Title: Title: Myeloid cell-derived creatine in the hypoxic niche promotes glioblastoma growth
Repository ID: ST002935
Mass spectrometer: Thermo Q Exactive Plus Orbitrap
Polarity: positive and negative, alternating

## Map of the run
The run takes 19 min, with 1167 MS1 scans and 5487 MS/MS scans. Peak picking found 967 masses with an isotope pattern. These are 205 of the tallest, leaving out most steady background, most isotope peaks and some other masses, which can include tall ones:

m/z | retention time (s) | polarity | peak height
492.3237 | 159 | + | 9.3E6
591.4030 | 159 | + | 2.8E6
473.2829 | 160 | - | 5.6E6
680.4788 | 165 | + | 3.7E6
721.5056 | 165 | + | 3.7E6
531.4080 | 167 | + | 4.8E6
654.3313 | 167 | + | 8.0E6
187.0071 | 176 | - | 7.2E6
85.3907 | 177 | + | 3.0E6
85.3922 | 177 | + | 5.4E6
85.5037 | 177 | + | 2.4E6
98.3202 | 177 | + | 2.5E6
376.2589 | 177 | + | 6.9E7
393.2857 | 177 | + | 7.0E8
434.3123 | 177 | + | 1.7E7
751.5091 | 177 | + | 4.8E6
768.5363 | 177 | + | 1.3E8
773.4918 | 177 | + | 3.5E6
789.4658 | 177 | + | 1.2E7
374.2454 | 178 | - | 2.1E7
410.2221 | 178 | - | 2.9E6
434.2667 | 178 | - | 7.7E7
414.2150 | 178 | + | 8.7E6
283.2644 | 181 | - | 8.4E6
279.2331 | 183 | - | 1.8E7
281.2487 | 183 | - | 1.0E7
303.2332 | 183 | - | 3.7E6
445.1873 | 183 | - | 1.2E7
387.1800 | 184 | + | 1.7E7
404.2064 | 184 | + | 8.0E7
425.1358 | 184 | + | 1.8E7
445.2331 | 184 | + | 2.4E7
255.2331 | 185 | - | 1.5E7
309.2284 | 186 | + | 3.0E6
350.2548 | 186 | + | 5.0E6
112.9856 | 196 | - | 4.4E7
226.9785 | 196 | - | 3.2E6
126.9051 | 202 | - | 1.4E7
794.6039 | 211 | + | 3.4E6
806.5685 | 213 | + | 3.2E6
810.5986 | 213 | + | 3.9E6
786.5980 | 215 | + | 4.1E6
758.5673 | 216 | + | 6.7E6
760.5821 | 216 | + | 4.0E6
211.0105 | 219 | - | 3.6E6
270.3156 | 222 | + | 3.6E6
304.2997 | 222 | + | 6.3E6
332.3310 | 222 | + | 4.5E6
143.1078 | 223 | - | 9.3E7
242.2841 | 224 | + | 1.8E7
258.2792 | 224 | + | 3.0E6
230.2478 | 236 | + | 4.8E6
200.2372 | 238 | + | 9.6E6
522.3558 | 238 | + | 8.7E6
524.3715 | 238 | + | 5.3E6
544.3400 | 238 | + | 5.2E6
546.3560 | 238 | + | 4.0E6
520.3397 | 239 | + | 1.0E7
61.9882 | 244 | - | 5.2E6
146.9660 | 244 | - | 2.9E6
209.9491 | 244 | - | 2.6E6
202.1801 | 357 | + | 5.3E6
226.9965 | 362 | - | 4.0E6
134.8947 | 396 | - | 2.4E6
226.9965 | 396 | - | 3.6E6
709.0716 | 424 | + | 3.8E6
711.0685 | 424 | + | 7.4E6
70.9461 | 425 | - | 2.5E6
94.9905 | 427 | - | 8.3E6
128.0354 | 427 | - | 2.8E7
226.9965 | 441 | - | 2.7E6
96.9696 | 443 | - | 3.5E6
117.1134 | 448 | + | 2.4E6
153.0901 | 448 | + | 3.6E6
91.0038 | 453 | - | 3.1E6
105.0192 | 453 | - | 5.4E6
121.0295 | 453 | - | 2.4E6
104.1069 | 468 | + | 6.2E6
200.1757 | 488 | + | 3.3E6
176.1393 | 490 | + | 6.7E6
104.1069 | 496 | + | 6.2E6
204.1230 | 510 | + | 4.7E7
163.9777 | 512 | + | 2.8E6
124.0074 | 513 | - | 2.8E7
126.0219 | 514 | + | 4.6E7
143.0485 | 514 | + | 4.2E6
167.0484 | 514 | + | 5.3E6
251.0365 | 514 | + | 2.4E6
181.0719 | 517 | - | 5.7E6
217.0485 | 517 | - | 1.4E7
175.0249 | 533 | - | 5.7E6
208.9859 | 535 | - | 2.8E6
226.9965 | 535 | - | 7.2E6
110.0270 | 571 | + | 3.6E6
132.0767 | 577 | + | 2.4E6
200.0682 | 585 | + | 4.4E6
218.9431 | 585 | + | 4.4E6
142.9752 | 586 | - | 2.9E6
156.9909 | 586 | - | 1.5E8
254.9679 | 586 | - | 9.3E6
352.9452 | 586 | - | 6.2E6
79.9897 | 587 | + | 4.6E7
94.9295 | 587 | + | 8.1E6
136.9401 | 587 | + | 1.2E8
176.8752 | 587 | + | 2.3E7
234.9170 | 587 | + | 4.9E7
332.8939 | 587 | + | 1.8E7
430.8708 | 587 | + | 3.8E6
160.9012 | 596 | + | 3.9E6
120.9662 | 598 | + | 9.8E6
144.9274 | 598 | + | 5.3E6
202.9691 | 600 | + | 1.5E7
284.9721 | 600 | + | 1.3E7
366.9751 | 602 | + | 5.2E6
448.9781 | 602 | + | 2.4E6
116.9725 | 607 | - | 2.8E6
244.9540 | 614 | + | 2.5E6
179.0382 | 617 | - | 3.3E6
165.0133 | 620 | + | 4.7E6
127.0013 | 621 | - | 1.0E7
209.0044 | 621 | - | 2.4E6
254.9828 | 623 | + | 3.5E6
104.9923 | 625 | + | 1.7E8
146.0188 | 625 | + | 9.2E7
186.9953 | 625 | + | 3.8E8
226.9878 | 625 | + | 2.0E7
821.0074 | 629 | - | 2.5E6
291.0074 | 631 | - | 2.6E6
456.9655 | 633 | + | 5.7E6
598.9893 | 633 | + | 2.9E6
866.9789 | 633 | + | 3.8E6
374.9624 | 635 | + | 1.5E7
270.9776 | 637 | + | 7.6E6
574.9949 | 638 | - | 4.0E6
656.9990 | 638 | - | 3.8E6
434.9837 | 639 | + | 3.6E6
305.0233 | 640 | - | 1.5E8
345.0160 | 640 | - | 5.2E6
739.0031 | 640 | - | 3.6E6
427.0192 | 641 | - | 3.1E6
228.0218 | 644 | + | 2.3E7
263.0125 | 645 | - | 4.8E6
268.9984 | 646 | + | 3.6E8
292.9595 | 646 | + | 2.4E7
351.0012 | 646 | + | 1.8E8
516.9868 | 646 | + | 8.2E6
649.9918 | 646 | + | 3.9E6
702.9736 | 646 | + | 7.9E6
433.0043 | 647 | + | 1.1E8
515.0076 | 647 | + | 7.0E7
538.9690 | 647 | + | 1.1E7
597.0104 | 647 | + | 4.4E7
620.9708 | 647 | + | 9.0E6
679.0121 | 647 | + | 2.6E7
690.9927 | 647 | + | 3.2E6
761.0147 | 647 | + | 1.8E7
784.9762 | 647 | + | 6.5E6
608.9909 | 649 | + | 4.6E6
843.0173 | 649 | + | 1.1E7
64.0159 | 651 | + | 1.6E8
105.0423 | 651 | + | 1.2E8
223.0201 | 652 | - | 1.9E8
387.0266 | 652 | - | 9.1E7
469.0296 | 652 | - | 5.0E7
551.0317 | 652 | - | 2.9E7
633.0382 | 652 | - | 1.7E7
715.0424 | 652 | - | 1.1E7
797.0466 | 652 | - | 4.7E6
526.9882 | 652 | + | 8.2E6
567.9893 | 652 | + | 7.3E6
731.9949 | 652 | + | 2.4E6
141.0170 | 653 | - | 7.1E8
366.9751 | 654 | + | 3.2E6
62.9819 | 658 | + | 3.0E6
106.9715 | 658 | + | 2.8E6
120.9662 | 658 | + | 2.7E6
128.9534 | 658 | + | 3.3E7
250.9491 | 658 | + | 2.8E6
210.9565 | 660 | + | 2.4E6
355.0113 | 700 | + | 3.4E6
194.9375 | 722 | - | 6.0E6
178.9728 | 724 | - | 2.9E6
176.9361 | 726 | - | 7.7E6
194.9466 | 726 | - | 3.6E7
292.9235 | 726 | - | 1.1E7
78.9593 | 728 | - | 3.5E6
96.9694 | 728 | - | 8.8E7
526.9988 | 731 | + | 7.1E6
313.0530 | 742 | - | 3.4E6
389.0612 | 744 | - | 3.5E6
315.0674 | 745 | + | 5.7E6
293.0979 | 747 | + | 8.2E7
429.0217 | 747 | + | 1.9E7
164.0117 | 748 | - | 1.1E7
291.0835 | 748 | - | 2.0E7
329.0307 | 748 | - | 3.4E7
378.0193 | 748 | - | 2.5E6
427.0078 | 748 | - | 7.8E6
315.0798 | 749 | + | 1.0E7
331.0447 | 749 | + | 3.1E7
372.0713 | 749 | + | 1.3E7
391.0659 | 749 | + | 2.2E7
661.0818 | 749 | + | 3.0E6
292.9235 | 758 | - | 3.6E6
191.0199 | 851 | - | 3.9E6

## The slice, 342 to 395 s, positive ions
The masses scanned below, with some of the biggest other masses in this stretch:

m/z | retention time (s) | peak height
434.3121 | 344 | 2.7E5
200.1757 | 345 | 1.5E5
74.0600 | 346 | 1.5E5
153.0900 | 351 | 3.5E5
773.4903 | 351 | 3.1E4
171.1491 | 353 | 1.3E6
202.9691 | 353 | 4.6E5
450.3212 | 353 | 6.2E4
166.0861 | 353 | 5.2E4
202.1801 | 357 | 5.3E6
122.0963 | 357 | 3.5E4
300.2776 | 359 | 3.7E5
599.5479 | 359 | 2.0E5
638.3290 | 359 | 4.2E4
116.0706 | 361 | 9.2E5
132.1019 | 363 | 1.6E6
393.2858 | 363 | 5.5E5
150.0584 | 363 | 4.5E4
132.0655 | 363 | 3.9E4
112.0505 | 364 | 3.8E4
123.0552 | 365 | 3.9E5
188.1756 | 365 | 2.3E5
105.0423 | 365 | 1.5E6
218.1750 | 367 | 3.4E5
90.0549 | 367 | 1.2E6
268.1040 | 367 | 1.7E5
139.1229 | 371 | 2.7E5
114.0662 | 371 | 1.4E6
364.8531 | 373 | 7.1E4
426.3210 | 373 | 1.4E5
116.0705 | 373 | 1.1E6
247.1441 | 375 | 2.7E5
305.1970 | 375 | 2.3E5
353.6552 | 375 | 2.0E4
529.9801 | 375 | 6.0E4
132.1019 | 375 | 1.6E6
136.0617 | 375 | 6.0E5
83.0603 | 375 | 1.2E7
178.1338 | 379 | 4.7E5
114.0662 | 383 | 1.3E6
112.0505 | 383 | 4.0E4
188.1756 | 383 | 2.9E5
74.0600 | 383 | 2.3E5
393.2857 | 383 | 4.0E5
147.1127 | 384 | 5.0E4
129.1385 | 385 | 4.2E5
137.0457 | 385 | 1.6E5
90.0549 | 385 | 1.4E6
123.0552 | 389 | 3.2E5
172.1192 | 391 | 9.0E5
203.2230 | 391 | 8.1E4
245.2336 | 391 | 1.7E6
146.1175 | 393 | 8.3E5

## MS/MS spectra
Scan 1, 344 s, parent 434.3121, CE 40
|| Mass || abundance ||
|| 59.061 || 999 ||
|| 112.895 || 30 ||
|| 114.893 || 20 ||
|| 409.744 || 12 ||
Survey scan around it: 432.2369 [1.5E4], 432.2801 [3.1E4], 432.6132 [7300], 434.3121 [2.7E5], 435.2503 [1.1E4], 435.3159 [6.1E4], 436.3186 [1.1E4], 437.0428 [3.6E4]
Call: Ion formula probably C23H40N5O3+. Another ion of the same compound would help confirm this. Confidence 0.83.
Peak assignments:
59.061 C2H7N2+

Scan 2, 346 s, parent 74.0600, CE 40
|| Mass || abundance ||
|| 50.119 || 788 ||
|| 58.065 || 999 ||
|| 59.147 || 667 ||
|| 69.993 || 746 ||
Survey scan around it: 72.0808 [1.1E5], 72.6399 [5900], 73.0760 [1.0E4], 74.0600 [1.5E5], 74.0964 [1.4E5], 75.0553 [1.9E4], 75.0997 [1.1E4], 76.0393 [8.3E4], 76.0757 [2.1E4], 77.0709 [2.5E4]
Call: Ion formula C3H8NO+; adduct and structure open. This scan alone may not settle the call. Much of the strong signal is not assigned to this ion. The spectrum may be mixed.

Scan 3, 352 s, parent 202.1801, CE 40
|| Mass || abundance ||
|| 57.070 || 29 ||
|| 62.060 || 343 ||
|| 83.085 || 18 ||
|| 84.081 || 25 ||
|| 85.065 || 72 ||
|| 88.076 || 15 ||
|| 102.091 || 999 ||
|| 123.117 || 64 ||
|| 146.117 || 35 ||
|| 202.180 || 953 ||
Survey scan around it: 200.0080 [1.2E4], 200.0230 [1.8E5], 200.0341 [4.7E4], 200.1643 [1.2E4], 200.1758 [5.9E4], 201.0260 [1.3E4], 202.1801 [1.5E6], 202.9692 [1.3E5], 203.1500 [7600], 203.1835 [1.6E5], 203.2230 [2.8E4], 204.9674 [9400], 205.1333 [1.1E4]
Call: 4-Hydroxy-1-(2-hydroxyethyl)-2,2,6,6-tetramethylpiperidine, C11H23NO2, [M+H]+, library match (level 2). SMILES CC1(C)CC(O)CC(C)(C)N1CCO.
Peak assignments:
62.060 C2H8NO+ (loss of C9H16O)
83.085 C6H11+ (loss of C5H13NO2)
84.081 C5H10N+ tetrahydropyridinium (piperidine type)
85.065 C5H9O+ (loss of C6H15NO)
88.076 C4H10NO+ (loss of C7H14O)
102.091 C5H12NO+ (loss of C6H12O)
123.117 C9H15+
146.117 C7H16NO2+ (loss of C4H8)
202.180 precursor

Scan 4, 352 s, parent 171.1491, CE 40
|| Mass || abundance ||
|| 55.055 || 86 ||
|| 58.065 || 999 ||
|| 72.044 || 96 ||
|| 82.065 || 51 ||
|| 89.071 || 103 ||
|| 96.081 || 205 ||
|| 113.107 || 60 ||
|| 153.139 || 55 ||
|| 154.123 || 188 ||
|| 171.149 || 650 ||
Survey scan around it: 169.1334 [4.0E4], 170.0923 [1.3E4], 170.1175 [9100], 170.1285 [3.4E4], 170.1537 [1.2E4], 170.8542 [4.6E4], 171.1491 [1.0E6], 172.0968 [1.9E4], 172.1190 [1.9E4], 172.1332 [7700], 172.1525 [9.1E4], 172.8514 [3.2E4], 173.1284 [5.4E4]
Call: Ion formula C9H19N2O+; adduct and structure open. Confidence 1.00.
Peak assignments:
55.055 C4H7+ (loss of C5H12N2O)
58.065 C3H8N+ (loss of C6H11NO)
72.044 C3H6NO+ (loss of C6H13N)
82.065 C5H8N+ (loss of C4H11NO)
89.071 C3H9N2O+ (loss of C6H10)
96.081 C6H10N+ (loss of C3H9NO)
113.107 C6H13N2+ (loss of C3H6O)
153.139 C9H17N2+ (loss of H2O)
154.123 C9H16NO+ (loss of NH3)
171.149 precursor

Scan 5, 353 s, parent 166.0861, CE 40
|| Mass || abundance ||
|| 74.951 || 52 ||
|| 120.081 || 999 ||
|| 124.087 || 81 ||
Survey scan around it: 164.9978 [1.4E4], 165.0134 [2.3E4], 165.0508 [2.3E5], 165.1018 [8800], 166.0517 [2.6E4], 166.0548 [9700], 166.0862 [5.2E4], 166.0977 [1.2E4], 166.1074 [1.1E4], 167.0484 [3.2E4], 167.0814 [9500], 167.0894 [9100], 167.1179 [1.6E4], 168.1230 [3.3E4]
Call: C9H12NO2+; most likely C9H11NO2 as [M+H]+. No structure assigned. Confidence 0.78. The spectrum may be mixed.
Ranked candidates for C9H11NO2 [M+H]+:
Phenylalanine, NC(Cc1ccccc1)C(=O)O 11%
something else 89%
Peak assignments:
120.081 C8H10N+ (loss of CH2O2)

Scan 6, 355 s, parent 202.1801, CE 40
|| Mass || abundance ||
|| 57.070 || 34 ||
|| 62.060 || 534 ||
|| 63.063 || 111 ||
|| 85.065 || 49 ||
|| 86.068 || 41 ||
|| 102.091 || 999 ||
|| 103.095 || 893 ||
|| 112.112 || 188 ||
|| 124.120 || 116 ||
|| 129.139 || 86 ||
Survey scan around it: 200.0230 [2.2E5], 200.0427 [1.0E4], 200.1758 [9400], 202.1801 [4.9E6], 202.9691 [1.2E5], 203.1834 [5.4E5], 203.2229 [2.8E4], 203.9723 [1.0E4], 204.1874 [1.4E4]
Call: [M+H]+ of C11H23NO2; best candidate, uncertain: 4-Hydroxy-1-(2-hydroxyethyl)-2,2,6,6-tetramethylpiperidine, CC1(C)CC(O)CC(C)(C)N1CCO. Confidence 0.52.
Ranked candidates for C11H23NO2 [M+H]+:
4-Hydroxy-1-(2-hydroxyethyl)-2,2,6,6-tetramethylpiperidine, CC1(C)CC(O)CC(C)(C)N1CCO 52%
1-(1-hydroxyethyl)-2,2,6,6-tetramethylpiperidin-4-ol, CC(O)N1C(C)(C)CC(O)CC1(C)C 8%
1-(methoxymethyl)-2,2,6,6-tetramethylpiperidin-4-ol, COCN1C(C)(C)CC(O)CC1(C)C 6%
1-(2-hydroxyethyl)-2,2,5,6-tetramethylpiperidin-4-ol, CC1C(O)CC(C)(C)N(CCO)C1C 4%
1-hydroxy-2,2,6-trimethyl-6-propylpiperidin-4-ol, CCCC1(C)CC(O)CC(C)(C)N1O 3%
something else 27%
Peak assignments:
62.060 C2H8NO+ (loss of C9H16O)
85.065 C5H9O+ (loss of C6H15NO)
102.091 C5H12NO+ (loss of C6H12O)
112.112 C7H14N+ (loss of C4H10O2)

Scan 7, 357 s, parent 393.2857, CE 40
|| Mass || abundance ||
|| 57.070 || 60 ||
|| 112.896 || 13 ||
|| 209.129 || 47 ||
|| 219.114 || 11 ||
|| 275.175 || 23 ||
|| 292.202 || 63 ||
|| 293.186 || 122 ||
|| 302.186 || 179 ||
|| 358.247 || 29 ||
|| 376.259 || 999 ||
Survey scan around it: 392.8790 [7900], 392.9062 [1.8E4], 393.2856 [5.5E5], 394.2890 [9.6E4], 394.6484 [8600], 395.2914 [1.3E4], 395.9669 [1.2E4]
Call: [M+NH4]+ of C21H33N3O3; best candidate, uncertain: CC(C)(C)C(=O)Nc1cc(NC(=O)C(C)(C)C)cc(NC(=O)C(C)(C)C)c1. Confidence 0.65. Likely class: Benzene and substituted derivatives.
Ranked candidates for C21H33N3O3 [M+NH4]+:
CC(C)(C)C(=O)Nc1cc(NC(=O)C(C)(C)C)cc(NC(=O)C(C)(C)C)c1 65%
N-[3,5-bis(2-methylbutanoylamino)phenyl]-2-methylbutanamide, CCC(C)C(=O)Nc1cc(NC(=O)C(C)CC)cc(NC(=O)C(C)CC)c1 5%
something else 30%
Peak assignments:
57.070 C4H9+
209.129 C11H17N2O2+ (loss of C10H20N2O)
292.202 C16H26N3O2+ (loss of C5H11NO)
293.186 C16H25N2O3+ (loss of C5H12N2)
376.259 C21H34N3O3+ (loss of NH3)

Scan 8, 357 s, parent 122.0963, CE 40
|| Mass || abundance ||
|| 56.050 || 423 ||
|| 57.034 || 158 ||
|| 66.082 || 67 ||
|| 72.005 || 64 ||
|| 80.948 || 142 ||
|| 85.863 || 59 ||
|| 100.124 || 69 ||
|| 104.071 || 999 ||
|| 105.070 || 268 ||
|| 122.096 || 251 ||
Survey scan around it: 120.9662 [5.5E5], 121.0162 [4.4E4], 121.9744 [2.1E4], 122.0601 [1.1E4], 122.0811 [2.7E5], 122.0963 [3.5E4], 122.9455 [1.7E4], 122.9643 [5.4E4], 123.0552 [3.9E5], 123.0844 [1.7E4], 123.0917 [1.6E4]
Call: Ion formula C8H12N+; adduct and structure open. The spectrum may be mixed.

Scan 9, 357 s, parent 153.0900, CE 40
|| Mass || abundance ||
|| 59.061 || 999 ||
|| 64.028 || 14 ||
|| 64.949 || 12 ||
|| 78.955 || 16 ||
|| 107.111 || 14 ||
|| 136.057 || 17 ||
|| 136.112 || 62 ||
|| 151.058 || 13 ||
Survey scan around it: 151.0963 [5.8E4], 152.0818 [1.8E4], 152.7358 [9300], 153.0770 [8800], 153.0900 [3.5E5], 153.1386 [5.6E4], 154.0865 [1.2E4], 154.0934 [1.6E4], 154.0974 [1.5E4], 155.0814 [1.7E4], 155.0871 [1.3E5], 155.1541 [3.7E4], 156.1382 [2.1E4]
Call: Low-mass fragments fit 59.061 C2H7N2+. Ranked ion formulas (unconfirmed): C4H14ClN4+, score 0.14.

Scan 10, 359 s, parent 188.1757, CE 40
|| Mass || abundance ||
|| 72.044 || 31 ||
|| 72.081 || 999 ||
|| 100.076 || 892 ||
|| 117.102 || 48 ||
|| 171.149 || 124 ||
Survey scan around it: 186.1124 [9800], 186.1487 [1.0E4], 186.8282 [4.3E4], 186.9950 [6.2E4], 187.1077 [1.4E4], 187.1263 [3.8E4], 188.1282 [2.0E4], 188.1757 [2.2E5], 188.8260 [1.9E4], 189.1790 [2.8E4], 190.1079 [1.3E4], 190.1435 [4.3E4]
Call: [M+H]+ of C9H21N3O; probably N8-Acetylspermidine, CC(=O)NCCCCNCCCN or a near isomer. Confidence 0.71. Likely class: Carboximidic acids and derivatives.
Peak assignments:
72.081 C4H10N+ (loss of C5H12N2O)
100.076 C5H10NO+ (loss of C4H12N2)
117.102 C5H13N2O+ (loss of C4H9N)
171.149 C9H19N2O+ (loss of NH3)

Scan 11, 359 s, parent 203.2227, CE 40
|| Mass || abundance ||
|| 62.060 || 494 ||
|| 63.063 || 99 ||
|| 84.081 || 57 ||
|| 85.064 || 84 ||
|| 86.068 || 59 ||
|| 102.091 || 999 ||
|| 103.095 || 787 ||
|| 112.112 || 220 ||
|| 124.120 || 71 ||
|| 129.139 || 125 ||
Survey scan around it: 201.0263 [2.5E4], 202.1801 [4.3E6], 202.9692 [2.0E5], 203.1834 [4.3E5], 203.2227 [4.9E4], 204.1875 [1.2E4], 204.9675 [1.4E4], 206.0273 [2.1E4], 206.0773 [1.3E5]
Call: Ion formula C10H27N4+; adduct and structure open. The spectrum may be mixed.

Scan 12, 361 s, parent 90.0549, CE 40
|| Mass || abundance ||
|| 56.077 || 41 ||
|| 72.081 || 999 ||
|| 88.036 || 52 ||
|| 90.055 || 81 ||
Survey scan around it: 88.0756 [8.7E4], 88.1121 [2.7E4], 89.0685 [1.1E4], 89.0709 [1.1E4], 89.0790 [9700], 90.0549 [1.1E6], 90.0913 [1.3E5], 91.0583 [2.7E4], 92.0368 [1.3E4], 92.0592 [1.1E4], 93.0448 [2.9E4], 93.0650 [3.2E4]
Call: Ion formula probably C3H8NO2+. Much of the strong signal is not assigned to this ion.

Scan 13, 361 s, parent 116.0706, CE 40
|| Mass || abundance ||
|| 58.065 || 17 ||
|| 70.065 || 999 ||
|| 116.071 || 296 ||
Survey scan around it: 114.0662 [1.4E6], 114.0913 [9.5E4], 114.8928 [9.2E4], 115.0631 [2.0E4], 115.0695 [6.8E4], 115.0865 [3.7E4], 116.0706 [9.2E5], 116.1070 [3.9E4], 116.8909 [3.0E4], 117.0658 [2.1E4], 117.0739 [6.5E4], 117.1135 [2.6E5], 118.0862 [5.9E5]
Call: [M+H]+ of C5H9NO2; best candidate, uncertain: Proline, O=C(O)C1CCCN1. Confidence 0.61. Likely class: Carboxylic acids and derivatives.
Ranked candidates for C5H9NO2 [M+H]+:
Proline, O=C(O)C1CCCN1 61%
something else 39%
Peak assignments:
70.065 C4H8N+ (loss of CH2O2)
116.071 precursor

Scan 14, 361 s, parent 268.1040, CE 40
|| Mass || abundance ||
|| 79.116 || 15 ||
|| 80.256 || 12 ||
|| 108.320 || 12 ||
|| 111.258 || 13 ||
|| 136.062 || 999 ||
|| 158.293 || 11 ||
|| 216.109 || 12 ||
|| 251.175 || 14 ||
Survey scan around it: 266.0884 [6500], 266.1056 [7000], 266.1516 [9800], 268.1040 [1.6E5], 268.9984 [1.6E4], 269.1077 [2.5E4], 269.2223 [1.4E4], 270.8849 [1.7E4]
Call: Ion formula C10H14N5O4+; adduct and structure open. Confidence 0.99.
Ranked candidates for C10H13N5O4 [M+H]+:
2-(hydroxymethyl)-5-(2-imino-1H-purin-9-yl)oxolane-3,4-diol, N=c1nc2c(c[nH]1)ncn2C1OC(CO)C(O)C1O 14%
Adenosine, Nc1ncnc2c1ncn2C1OC(CO)C(O)C1O 9%
2-(6-aminopurin-9-yl)oxane-3,4,5-triol, Nc1ncnc2c1ncn2C1OCC(O)C(O)C1O 4%
Nc1nncc2c1ncn2C1OC(CO)C(O)C1O 4%
something else 69%
Peak assignments:
136.062 C5H6N5+ (loss of C5H8O4)

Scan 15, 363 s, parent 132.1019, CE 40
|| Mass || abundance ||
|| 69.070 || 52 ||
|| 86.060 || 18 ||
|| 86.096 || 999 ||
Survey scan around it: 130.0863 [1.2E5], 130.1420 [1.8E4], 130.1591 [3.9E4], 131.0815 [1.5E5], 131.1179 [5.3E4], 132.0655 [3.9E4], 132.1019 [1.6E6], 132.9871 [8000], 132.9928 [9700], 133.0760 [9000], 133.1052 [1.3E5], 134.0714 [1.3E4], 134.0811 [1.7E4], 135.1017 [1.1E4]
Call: [M+H]+ of C6H13NO2; a weak lead is Isoleucine, CCC(C)C(N)C(=O)O or something close to it. Confidence 0.53. Likely class: Carboxylic acids and derivatives.
Peak assignments:
69.070 C5H9+ (loss of CH5NO2)
86.096 C5H12N+ (loss of CH2O2)

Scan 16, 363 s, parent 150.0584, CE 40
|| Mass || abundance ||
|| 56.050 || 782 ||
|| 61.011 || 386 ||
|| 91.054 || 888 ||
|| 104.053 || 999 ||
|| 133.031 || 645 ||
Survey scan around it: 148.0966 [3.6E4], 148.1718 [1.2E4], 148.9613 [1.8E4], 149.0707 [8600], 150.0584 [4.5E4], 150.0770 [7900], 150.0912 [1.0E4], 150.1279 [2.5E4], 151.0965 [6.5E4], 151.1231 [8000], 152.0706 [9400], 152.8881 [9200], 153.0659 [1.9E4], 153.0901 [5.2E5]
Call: [M+H]+ of C5H11NO2S; a weak lead is Methionine, CSCCC(N)C(=O)O or something close to it. Confidence 0.52. Likely class: Carboxylic acids and derivatives.
Ranked candidates for C5H11NO2S [M+H]+:
Methionine, CSCCC(N)C(=O)O 48%
something else 52%
Peak assignments:
56.050 C3H6N+ (loss of C2H6O2S)
61.011 C2H5S+ (loss of C3H7NO2)
104.053 C4H10NS+ (loss of CH2O2)
133.031 C5H9O2S+ (loss of NH3)

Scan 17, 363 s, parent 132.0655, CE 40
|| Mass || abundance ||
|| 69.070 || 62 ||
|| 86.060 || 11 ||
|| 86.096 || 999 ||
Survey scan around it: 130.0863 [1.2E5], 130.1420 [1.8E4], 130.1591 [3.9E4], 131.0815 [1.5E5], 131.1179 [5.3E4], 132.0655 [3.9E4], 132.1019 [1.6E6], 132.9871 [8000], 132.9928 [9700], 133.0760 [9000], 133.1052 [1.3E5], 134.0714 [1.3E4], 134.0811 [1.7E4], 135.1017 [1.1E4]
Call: Ion formula probably C5H10NO3+. This spectrum alone may not be enough to confirm it. Much of the strong signal is not assigned to this ion. The spectrum may be mixed.

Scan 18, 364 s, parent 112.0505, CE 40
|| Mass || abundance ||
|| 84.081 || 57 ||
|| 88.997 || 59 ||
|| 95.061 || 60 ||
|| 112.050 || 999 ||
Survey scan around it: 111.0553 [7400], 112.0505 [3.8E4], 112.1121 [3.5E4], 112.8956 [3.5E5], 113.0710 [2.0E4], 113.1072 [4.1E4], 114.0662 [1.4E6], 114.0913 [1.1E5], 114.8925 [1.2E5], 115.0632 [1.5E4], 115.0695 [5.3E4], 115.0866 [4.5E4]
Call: Ion formula probably C4H6N3O+.

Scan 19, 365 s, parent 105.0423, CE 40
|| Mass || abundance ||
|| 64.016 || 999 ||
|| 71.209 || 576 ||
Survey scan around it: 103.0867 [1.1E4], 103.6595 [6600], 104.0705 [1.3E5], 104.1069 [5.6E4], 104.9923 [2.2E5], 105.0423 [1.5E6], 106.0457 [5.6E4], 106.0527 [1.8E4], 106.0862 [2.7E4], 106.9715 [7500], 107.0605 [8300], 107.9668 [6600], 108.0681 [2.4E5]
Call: Ion formula C4H6N2Na+; adduct and structure open. Another ion of the same compound would help confirm this. Confidence 0.98.
Peak assignments:
64.016 C2H3NNa+ (loss of C2H3N)

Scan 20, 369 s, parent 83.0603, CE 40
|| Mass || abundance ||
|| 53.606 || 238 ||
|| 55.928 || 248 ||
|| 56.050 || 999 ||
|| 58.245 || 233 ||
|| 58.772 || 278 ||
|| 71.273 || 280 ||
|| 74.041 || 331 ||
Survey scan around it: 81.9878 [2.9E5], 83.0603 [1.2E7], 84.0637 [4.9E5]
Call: C4H7N2+; most likely C4H6N2 as [M+H]+. No structure assigned. Much of the strong signal is not assigned to this ion.

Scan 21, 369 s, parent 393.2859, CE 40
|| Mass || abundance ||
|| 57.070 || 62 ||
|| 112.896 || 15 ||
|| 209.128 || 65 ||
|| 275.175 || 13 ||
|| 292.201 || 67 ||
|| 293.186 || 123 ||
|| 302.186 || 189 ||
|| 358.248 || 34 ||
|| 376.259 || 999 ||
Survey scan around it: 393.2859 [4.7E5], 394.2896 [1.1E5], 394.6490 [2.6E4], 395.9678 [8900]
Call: [M+NH4]+ of C21H33N3O3; best candidate, uncertain: CC(C)(C)C(=O)Nc1cc(NC(=O)C(C)(C)C)cc(NC(=O)C(C)(C)C)c1. Confidence 0.65. Likely class: Benzene and substituted derivatives.
Ranked candidates for C21H33N3O3 [M+NH4]+:
CC(C)(C)C(=O)Nc1cc(NC(=O)C(C)(C)C)cc(NC(=O)C(C)(C)C)c1 65%
N-[3,5-bis(2-methylbutanoylamino)phenyl]-2-methylbutanamide, CCC(C)C(=O)Nc1cc(NC(=O)C(C)CC)cc(NC(=O)C(C)CC)c1 5%
something else 30%
Peak assignments:
57.070 C4H9+
209.128 C11H17N2O2+ (loss of C10H20N2O)
292.201 C16H26N3O2+ (loss of C5H11NO)
293.186 C16H25N2O3+ (loss of C5H12N2)
376.259 C21H34N3O3+ (loss of NH3)

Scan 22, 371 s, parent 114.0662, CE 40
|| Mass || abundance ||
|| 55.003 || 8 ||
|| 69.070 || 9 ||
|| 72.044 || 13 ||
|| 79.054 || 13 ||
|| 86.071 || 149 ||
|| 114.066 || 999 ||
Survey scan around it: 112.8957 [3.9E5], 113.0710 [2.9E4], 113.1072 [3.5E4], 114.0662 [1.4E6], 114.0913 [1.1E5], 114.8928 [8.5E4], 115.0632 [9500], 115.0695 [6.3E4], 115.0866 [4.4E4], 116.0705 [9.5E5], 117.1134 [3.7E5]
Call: C4H8N3O+; most likely C4H7N3O as [M+H]+. No structure assigned. Confidence 0.89.
Ranked candidates for C4H7N3O [M+H]+:
Creatinine, Cn1cc(O)nc1N 14%
something else 86%
Peak assignments:
72.044 C3H6NO+ (loss of CH2N2)
86.071 C3H8N3+ (loss of CO)
114.066 precursor

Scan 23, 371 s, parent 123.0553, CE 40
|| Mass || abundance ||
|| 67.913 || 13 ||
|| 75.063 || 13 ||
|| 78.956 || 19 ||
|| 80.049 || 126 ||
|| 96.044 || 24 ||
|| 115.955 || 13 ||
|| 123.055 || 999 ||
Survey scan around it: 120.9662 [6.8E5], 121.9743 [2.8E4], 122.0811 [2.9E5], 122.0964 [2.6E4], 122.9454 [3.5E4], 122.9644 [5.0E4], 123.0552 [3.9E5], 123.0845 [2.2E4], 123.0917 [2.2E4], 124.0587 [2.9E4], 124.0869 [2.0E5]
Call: [M+H]+ of C6H6N2O; best candidate, uncertain: Nicotinamide, NC(=O)c1cccnc1. Confidence 0.61.
Ranked candidates for C6H6N2O [M+H]+:
Nicotinamide, NC(=O)c1cccnc1 61%
Isonicotinamide, NC(=O)c1ccncc1 30%
something else 9%
Peak assignments:
80.049 C5H6N+ (loss of HNCO)
96.044 C5H6NO+ (loss of HCN)
123.055 precursor

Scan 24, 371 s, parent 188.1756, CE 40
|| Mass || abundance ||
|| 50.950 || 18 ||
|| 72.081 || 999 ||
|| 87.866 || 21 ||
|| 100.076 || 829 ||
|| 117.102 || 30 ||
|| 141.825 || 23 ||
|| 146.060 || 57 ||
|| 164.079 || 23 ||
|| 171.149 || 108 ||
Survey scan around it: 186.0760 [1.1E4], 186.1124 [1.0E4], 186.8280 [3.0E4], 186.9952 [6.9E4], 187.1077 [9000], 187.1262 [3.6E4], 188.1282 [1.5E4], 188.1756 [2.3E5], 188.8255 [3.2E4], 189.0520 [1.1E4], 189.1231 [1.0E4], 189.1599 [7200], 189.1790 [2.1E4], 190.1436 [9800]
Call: [M+H]+ of C9H21N3O; probably N8-Acetylspermidine, CC(=O)NCCCCNCCCN or a near isomer. Confidence 0.71. Likely class: Carboximidic acids and derivatives.
Peak assignments:
72.081 C4H10N+ (loss of C5H12N2O)
100.076 C5H10NO+ (loss of C4H12N2)
171.149 C9H19N2O+ (loss of NH3)

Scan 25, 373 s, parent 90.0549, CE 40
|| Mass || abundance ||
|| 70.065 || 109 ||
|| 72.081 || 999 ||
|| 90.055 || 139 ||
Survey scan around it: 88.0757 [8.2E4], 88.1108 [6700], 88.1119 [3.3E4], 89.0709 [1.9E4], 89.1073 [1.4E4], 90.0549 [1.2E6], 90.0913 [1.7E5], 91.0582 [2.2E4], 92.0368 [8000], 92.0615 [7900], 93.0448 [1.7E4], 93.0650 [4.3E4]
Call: Ion formula C3H8NO2+; adduct and structure open. Much of the strong signal is not assigned to this ion.

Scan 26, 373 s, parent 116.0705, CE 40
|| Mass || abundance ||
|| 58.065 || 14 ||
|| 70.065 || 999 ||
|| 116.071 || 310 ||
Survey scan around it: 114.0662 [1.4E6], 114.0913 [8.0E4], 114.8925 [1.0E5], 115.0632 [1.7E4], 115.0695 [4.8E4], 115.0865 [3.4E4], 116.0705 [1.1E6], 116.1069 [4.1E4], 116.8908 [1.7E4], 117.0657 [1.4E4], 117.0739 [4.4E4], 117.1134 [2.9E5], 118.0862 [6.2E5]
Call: [M+H]+ of C5H9NO2; best candidate, uncertain: Proline, O=C(O)C1CCCN1. Confidence 0.61. Likely class: Carboxylic acids and derivatives.
Ranked candidates for C5H9NO2 [M+H]+:
Proline, O=C(O)C1CCCN1 61%
something else 39%
Peak assignments:
70.065 C4H8N+ (loss of CH2O2)
116.071 precursor

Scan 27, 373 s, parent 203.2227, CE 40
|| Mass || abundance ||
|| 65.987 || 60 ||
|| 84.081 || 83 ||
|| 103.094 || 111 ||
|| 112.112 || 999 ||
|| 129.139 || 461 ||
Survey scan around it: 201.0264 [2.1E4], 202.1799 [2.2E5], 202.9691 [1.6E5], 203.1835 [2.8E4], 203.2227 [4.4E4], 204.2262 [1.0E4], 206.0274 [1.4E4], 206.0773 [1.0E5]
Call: C10H27N4+; most likely C10H26N4 as [M+H]+. No structure assigned. Much of the strong signal is not assigned to this ion. The spectrum may be mixed.

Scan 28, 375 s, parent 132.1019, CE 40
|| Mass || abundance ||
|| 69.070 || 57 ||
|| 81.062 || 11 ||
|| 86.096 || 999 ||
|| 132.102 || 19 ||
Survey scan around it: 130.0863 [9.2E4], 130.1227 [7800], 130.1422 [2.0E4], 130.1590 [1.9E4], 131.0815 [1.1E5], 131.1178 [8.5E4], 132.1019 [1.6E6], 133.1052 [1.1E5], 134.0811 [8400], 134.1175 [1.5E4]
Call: C6H14NO2+; most likely C6H13NO2 as [M+H]+. No structure assigned. Confidence 0.78. Likely class: Carboxylic acids and derivatives.
Ranked candidates for C6H13NO2 [M+H]+:
Leucine, CC(C)CC(N)C(=O)O 36%
Isoleucine, CCC(C)C(N)C(=O)O 6%
something else 58%
Peak assignments:
69.070 C5H9+ (loss of CH5NO2)
86.096 C5H12N+ (loss of CH2O2)
132.102 precursor

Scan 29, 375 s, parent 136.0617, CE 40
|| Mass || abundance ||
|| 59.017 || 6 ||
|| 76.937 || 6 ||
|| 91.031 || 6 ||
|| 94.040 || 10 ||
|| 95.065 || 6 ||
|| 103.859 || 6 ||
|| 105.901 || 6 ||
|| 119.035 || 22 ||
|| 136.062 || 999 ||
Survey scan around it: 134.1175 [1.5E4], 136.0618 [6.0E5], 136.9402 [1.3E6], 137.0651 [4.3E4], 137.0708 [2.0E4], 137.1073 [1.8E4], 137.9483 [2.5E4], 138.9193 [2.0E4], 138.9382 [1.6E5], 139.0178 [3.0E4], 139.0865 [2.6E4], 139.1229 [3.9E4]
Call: Ion formula C5H6N5+; adduct and structure open.

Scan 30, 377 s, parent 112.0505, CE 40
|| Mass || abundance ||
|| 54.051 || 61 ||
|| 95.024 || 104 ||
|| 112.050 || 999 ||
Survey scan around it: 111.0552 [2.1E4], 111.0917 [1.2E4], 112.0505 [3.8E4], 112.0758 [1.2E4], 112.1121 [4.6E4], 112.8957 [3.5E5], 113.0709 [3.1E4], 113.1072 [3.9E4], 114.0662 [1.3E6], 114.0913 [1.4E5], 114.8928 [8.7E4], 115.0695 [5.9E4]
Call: C4H6N3O+; most likely C4H5N3O as [M+H]+. No structure assigned. This scan alone may not settle the call. Confidence 0.83. The spectrum may be mixed.
Ranked candidates for C4H5N3O [M+H]+:
Cytosine, N=c1ccnc(O)[nH]1 24%
something else 76%
Peak assignments:
95.024 C4H3N2O+ (loss of NH3)
112.050 precursor

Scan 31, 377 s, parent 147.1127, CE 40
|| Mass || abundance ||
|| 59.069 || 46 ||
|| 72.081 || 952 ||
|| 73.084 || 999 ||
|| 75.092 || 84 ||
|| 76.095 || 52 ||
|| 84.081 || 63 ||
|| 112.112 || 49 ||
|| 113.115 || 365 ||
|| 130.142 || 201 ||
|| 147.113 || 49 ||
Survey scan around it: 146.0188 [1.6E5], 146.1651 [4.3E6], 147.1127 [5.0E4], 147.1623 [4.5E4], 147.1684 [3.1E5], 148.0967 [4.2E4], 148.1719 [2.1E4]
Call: Ion formula C6H15N2O2+; adduct and structure open. Much of the strong signal is not assigned to this ion. The spectrum may be mixed.

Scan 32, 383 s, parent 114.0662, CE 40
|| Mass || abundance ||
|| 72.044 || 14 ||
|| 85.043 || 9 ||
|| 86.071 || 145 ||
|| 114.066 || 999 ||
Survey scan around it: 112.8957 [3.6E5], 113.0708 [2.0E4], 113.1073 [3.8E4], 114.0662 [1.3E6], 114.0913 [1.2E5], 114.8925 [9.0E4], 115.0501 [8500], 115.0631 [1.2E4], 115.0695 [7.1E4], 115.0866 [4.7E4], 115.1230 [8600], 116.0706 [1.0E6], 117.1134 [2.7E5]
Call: C4H8N3O+; most likely C4H7N3O as [M+H]+. No structure assigned. Confidence 0.78.
Ranked candidates for C4H7N3O [M+H]+:
Creatinine, CN1CC(=O)NC1=N 14%
something else 86%
Peak assignments:
72.044 C3H6NO+ (loss of CH2N2)
86.071 C3H8N3+ (loss of CO)
114.066 precursor

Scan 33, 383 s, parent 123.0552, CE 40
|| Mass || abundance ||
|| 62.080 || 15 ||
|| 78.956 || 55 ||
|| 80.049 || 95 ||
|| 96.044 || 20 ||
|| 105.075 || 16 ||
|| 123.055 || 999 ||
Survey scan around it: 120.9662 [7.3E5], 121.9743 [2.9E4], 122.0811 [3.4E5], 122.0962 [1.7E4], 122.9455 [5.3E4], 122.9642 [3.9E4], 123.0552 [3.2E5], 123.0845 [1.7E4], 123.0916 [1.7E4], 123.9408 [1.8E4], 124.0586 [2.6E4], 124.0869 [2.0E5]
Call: [M+H]+ of C6H6N2O; a weak lead is Isonicotinamide, NC(=O)c1ccncc1 or something close to it. Confidence 0.52.
Peak assignments:
80.049 C5H6N+ (loss of HNCO)
96.044 C5H6NO+ (loss of HCN)
123.055 precursor

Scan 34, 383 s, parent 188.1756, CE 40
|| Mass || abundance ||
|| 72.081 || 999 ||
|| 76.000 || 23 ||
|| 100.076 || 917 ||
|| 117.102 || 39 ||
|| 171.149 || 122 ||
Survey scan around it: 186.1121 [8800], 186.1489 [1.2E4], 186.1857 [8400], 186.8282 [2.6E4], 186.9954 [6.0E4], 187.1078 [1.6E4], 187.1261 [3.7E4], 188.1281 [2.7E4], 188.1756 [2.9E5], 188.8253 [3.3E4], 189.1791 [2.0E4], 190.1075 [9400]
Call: [M+H]+ of C9H21N3O; probably N1-Acetylspermidine, CC(=O)NCCCNCCCCN or a near isomer. Confidence 0.71. Likely class: Carboximidic acids and derivatives.
Ranked candidates for C9H21N3O [M+H]+:
N1-Acetylspermidine, CC(=O)NCCCNCCCCN 35%
something else 65%
Peak assignments:
72.081 C4H10N+ (loss of C5H12N2O)
100.076 C5H10NO+ (loss of C4H12N2)
171.149 C9H19N2O+ (loss of NH3)

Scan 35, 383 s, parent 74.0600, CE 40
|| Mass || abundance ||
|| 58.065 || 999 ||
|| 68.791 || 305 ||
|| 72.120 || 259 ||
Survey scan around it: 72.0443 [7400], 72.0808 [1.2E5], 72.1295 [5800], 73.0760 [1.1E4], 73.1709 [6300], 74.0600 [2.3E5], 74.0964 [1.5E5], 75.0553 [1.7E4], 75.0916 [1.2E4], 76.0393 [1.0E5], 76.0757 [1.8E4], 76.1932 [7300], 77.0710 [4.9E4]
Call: Ion formula C3H8NO+; adduct and structure open. This scan alone may not settle the call.

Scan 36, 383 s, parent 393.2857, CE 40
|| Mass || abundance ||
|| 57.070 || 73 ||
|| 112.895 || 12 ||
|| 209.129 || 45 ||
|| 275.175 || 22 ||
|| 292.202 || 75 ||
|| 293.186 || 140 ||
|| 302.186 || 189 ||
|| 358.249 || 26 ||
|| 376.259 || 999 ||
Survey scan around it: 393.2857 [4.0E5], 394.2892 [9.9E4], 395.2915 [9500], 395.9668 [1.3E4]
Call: [M+NH4]+ of C21H33N3O3; best candidate, uncertain: CC(C)(C)C(=O)Nc1cc(NC(=O)C(C)(C)C)cc(NC(=O)C(C)(C)C)c1. Confidence 0.65. Likely class: Benzene and substituted derivatives.
Ranked candidates for C21H33N3O3 [M+NH4]+:
CC(C)(C)C(=O)Nc1cc(NC(=O)C(C)(C)C)cc(NC(=O)C(C)(C)C)c1 65%
N-[3,5-bis(2-methylbutanoylamino)phenyl]-2-methylbutanamide, CCC(C)C(=O)Nc1cc(NC(=O)C(C)CC)cc(NC(=O)C(C)CC)c1 5%
something else 30%
Peak assignments:
57.070 C4H9+
209.129 C11H17N2O2+ (loss of C10H20N2O)
292.202 C16H26N3O2+ (loss of C5H11NO)
293.186 C16H25N2O3+ (loss of C5H12N2)
376.259 C21H34N3O3+ (loss of NH3)

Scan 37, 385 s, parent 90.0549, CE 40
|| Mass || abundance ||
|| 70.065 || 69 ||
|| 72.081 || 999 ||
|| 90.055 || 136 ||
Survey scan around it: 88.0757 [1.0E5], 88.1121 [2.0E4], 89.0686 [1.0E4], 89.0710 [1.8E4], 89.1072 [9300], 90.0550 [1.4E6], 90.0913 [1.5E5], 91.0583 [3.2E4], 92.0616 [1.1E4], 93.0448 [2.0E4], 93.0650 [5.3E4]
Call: Ion formula C3H8NO2+; adduct and structure open. Much of the strong signal is not assigned to this ion.

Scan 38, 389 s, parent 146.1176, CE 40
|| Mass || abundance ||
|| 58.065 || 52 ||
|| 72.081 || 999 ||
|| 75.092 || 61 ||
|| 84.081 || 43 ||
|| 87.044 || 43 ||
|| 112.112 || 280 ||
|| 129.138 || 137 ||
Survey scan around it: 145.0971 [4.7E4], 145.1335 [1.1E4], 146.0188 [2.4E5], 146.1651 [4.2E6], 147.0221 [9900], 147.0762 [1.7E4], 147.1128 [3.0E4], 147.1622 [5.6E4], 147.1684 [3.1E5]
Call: Ion formula C7H16NO2+; adduct and structure open. Confidence 1.00. Likely class: Carboxylic acids and derivatives.
Peak assignments:
58.065 C3H8N+ (loss of C4H8O2)
72.081 C4H10N+ (loss of C3H6O2)
84.081 C5H10N+ (loss of C2H6O2)
87.044 C4H7O2+ (loss of C3H9N)

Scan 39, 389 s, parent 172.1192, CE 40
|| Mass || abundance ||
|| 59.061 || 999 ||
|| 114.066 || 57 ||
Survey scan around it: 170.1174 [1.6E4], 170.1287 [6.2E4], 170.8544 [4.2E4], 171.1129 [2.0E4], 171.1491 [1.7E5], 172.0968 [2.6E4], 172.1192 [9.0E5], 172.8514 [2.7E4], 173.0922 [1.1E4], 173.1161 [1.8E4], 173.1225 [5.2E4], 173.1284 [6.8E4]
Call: Ion formula C6H14N5O+; adduct and structure open. Confidence 0.98.
Peak assignments:
59.061 C2H7N2+ (loss of C4H7N3O)
114.066 C4H8N3O+ (loss of C2H6N2)

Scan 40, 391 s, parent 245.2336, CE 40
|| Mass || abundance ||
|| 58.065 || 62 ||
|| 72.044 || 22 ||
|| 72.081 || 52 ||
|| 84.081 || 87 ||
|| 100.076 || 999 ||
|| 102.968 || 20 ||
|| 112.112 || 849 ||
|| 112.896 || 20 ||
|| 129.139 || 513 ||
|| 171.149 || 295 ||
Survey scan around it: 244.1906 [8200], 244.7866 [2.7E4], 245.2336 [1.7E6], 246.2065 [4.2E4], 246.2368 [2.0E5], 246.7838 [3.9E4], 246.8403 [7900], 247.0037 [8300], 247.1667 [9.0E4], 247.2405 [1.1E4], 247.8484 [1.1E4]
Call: Neutral formula C12H28N4O ([M+H]+); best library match N1-acetylspermine, SMILES CC(=O)NCCCNCCCCNCCCN. Compound class: Carboxylic acids and derivatives.
Peak assignments:
58.065 C3H8N+ (loss of C9H21N3O)
72.044 C3H6NO+ (loss of C9H23N3)
84.081 C5H10N+ (loss of C7H19N3O)
100.076 C5H10NO+ (*CCCNC(C)=O)
112.112 C7H14N+ (loss of C5H15N3O)
129.139 C7H17N2+ (*CCCCNCCCN)
171.149 C9H19N2O+ (*CCCCNCCCNC(C)=O)

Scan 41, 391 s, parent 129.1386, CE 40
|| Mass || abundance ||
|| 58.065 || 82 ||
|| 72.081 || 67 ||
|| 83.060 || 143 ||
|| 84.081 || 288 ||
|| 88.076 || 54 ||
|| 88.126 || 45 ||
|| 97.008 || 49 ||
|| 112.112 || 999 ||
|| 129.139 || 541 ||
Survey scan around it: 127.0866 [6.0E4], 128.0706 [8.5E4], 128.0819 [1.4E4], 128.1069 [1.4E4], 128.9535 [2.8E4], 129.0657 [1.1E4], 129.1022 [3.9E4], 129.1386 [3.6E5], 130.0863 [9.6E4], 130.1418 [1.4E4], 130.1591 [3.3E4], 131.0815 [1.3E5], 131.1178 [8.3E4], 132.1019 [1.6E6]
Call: Ion formula C7H17N2+; adduct and structure open. Confidence 1.00. Likely class: Organonitrogen compounds.
Peak assignments:
58.065 C3H8N+ (loss of C4H9N)
72.081 C4H10N+ (loss of C3H7N)
84.081 C5H10N+ (loss of C2H7N)
112.112 C7H14N+ (loss of NH3)
129.139 precursor

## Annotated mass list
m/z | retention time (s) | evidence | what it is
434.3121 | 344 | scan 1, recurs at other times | tentatively C23H40N5O3+ (perhaps background, or a peak's tail)
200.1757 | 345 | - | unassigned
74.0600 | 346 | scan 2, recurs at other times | probably C3H8NO+ (the spectrum may be mixed) (perhaps background, or a peak's tail)
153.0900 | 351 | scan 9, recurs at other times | unassigned (perhaps background, or a peak's tail)
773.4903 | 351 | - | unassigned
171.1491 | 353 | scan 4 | C9H19N2O+
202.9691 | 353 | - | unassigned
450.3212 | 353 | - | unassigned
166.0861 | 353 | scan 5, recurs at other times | probably C9H11NO2 [M+H]+ (the spectrum may be mixed) (perhaps background, or a peak's tail)
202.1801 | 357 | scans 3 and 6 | putatively 4-Hydroxy-1-(2-hydroxyethyl)-2,2,6,6-tetramethylpiperidine, C11H23NO2 [M+H]+, usually a lab contaminant
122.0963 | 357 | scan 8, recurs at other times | probably C8H12N+ (the spectrum may be mixed) (perhaps background, or a peak's tail)
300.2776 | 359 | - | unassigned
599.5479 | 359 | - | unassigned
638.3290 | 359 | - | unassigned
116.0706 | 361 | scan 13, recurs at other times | tentatively Proline, C5H9NO2 [M+H]+ (perhaps background, or a peak's tail)
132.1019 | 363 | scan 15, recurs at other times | tentatively Isoleucine or an isomer, C6H13NO2 [M+H]+ (perhaps background, or a peak's tail)
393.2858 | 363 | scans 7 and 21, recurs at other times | tentatively CC(C)(C)C(=O)Nc1cc(NC(=O)C(C)(C)C)cc(NC(=O)C(C)(C)C)c1, C21H33N3O3 [M+NH4]+, usually a lab contaminant (perhaps background, or a peak's tail)
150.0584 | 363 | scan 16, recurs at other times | tentatively Methionine or an isomer, C5H11NO2S [M+H]+ (perhaps background, or a peak's tail)
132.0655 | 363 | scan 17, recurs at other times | tentatively C5H10NO3+ (the spectrum may be mixed) (perhaps background, or a peak's tail)
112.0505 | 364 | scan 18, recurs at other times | tentatively C4H6N3O+ (perhaps background, or a peak's tail)
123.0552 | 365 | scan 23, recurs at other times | tentatively Nicotinamide, C6H6N2O [M+H]+ (perhaps background, or a peak's tail)
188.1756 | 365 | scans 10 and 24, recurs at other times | likely N8-Acetylspermidine or an isomer, C9H21N3O [M+H]+ (perhaps background, or a peak's tail)
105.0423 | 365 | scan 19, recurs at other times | probably C4H6N2Na+ (perhaps background, or a peak's tail)
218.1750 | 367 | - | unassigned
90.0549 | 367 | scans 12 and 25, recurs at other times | tentatively C3H8NO2+ (the spectrum may be mixed) (perhaps background, or a peak's tail)
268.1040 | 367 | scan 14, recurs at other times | C10H14N5O4+ (perhaps background, or a peak's tail)
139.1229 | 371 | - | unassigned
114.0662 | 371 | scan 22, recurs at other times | probably C4H7N3O [M+H]+ (perhaps background, or a peak's tail)
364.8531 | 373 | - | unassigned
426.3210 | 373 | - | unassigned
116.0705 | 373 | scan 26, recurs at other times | tentatively Proline, C5H9NO2 [M+H]+ (perhaps background, or a peak's tail)
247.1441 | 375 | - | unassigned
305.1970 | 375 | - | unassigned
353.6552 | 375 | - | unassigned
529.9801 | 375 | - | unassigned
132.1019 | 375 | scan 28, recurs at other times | probably C6H13NO2 [M+H]+ (perhaps background, or a peak's tail)
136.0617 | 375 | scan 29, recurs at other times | probably C5H6N5+ (perhaps background, or a peak's tail)
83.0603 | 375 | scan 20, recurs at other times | probably C4H6N2 [M+H]+ (the spectrum may be mixed) (perhaps background, or a peak's tail)
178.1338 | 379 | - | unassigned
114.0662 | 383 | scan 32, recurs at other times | probably C4H7N3O [M+H]+ (perhaps background, or a peak's tail)
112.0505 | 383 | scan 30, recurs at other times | probably C4H5N3O [M+H]+ (the spectrum may be mixed) (perhaps background, or a peak's tail)
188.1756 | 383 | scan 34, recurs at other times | likely N1-Acetylspermidine or an isomer, C9H21N3O [M+H]+ (perhaps background, or a peak's tail)
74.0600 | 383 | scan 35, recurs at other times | probably C3H8NO+ (perhaps background, or a peak's tail)
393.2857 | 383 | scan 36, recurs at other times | tentatively CC(C)(C)C(=O)Nc1cc(NC(=O)C(C)(C)C)cc(NC(=O)C(C)(C)C)c1, C21H33N3O3 [M+NH4]+, usually a lab contaminant (perhaps background, or a peak's tail)
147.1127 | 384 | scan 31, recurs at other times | probably C6H15N2O2+ (the spectrum may be mixed) (perhaps background, or a peak's tail)
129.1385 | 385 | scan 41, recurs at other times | C7H17N2+ (perhaps background, or a peak's tail)
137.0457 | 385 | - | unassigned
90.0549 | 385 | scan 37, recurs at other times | probably C3H8NO2+ (the spectrum may be mixed) (perhaps background, or a peak's tail)
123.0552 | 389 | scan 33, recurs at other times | tentatively Isonicotinamide or an isomer, C6H6N2O [M+H]+ (perhaps background, or a peak's tail)
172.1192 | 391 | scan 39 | C6H14N5O+
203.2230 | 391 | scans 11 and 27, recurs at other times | probably C10H26N4 [M+H]+ (the spectrum may be mixed) (perhaps background, or a peak's tail)
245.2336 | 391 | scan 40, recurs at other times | putatively N1-acetylspermine, C12H28N4O [M+H]+ (perhaps background, or a peak's tail)
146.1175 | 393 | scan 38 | C7H16NO2+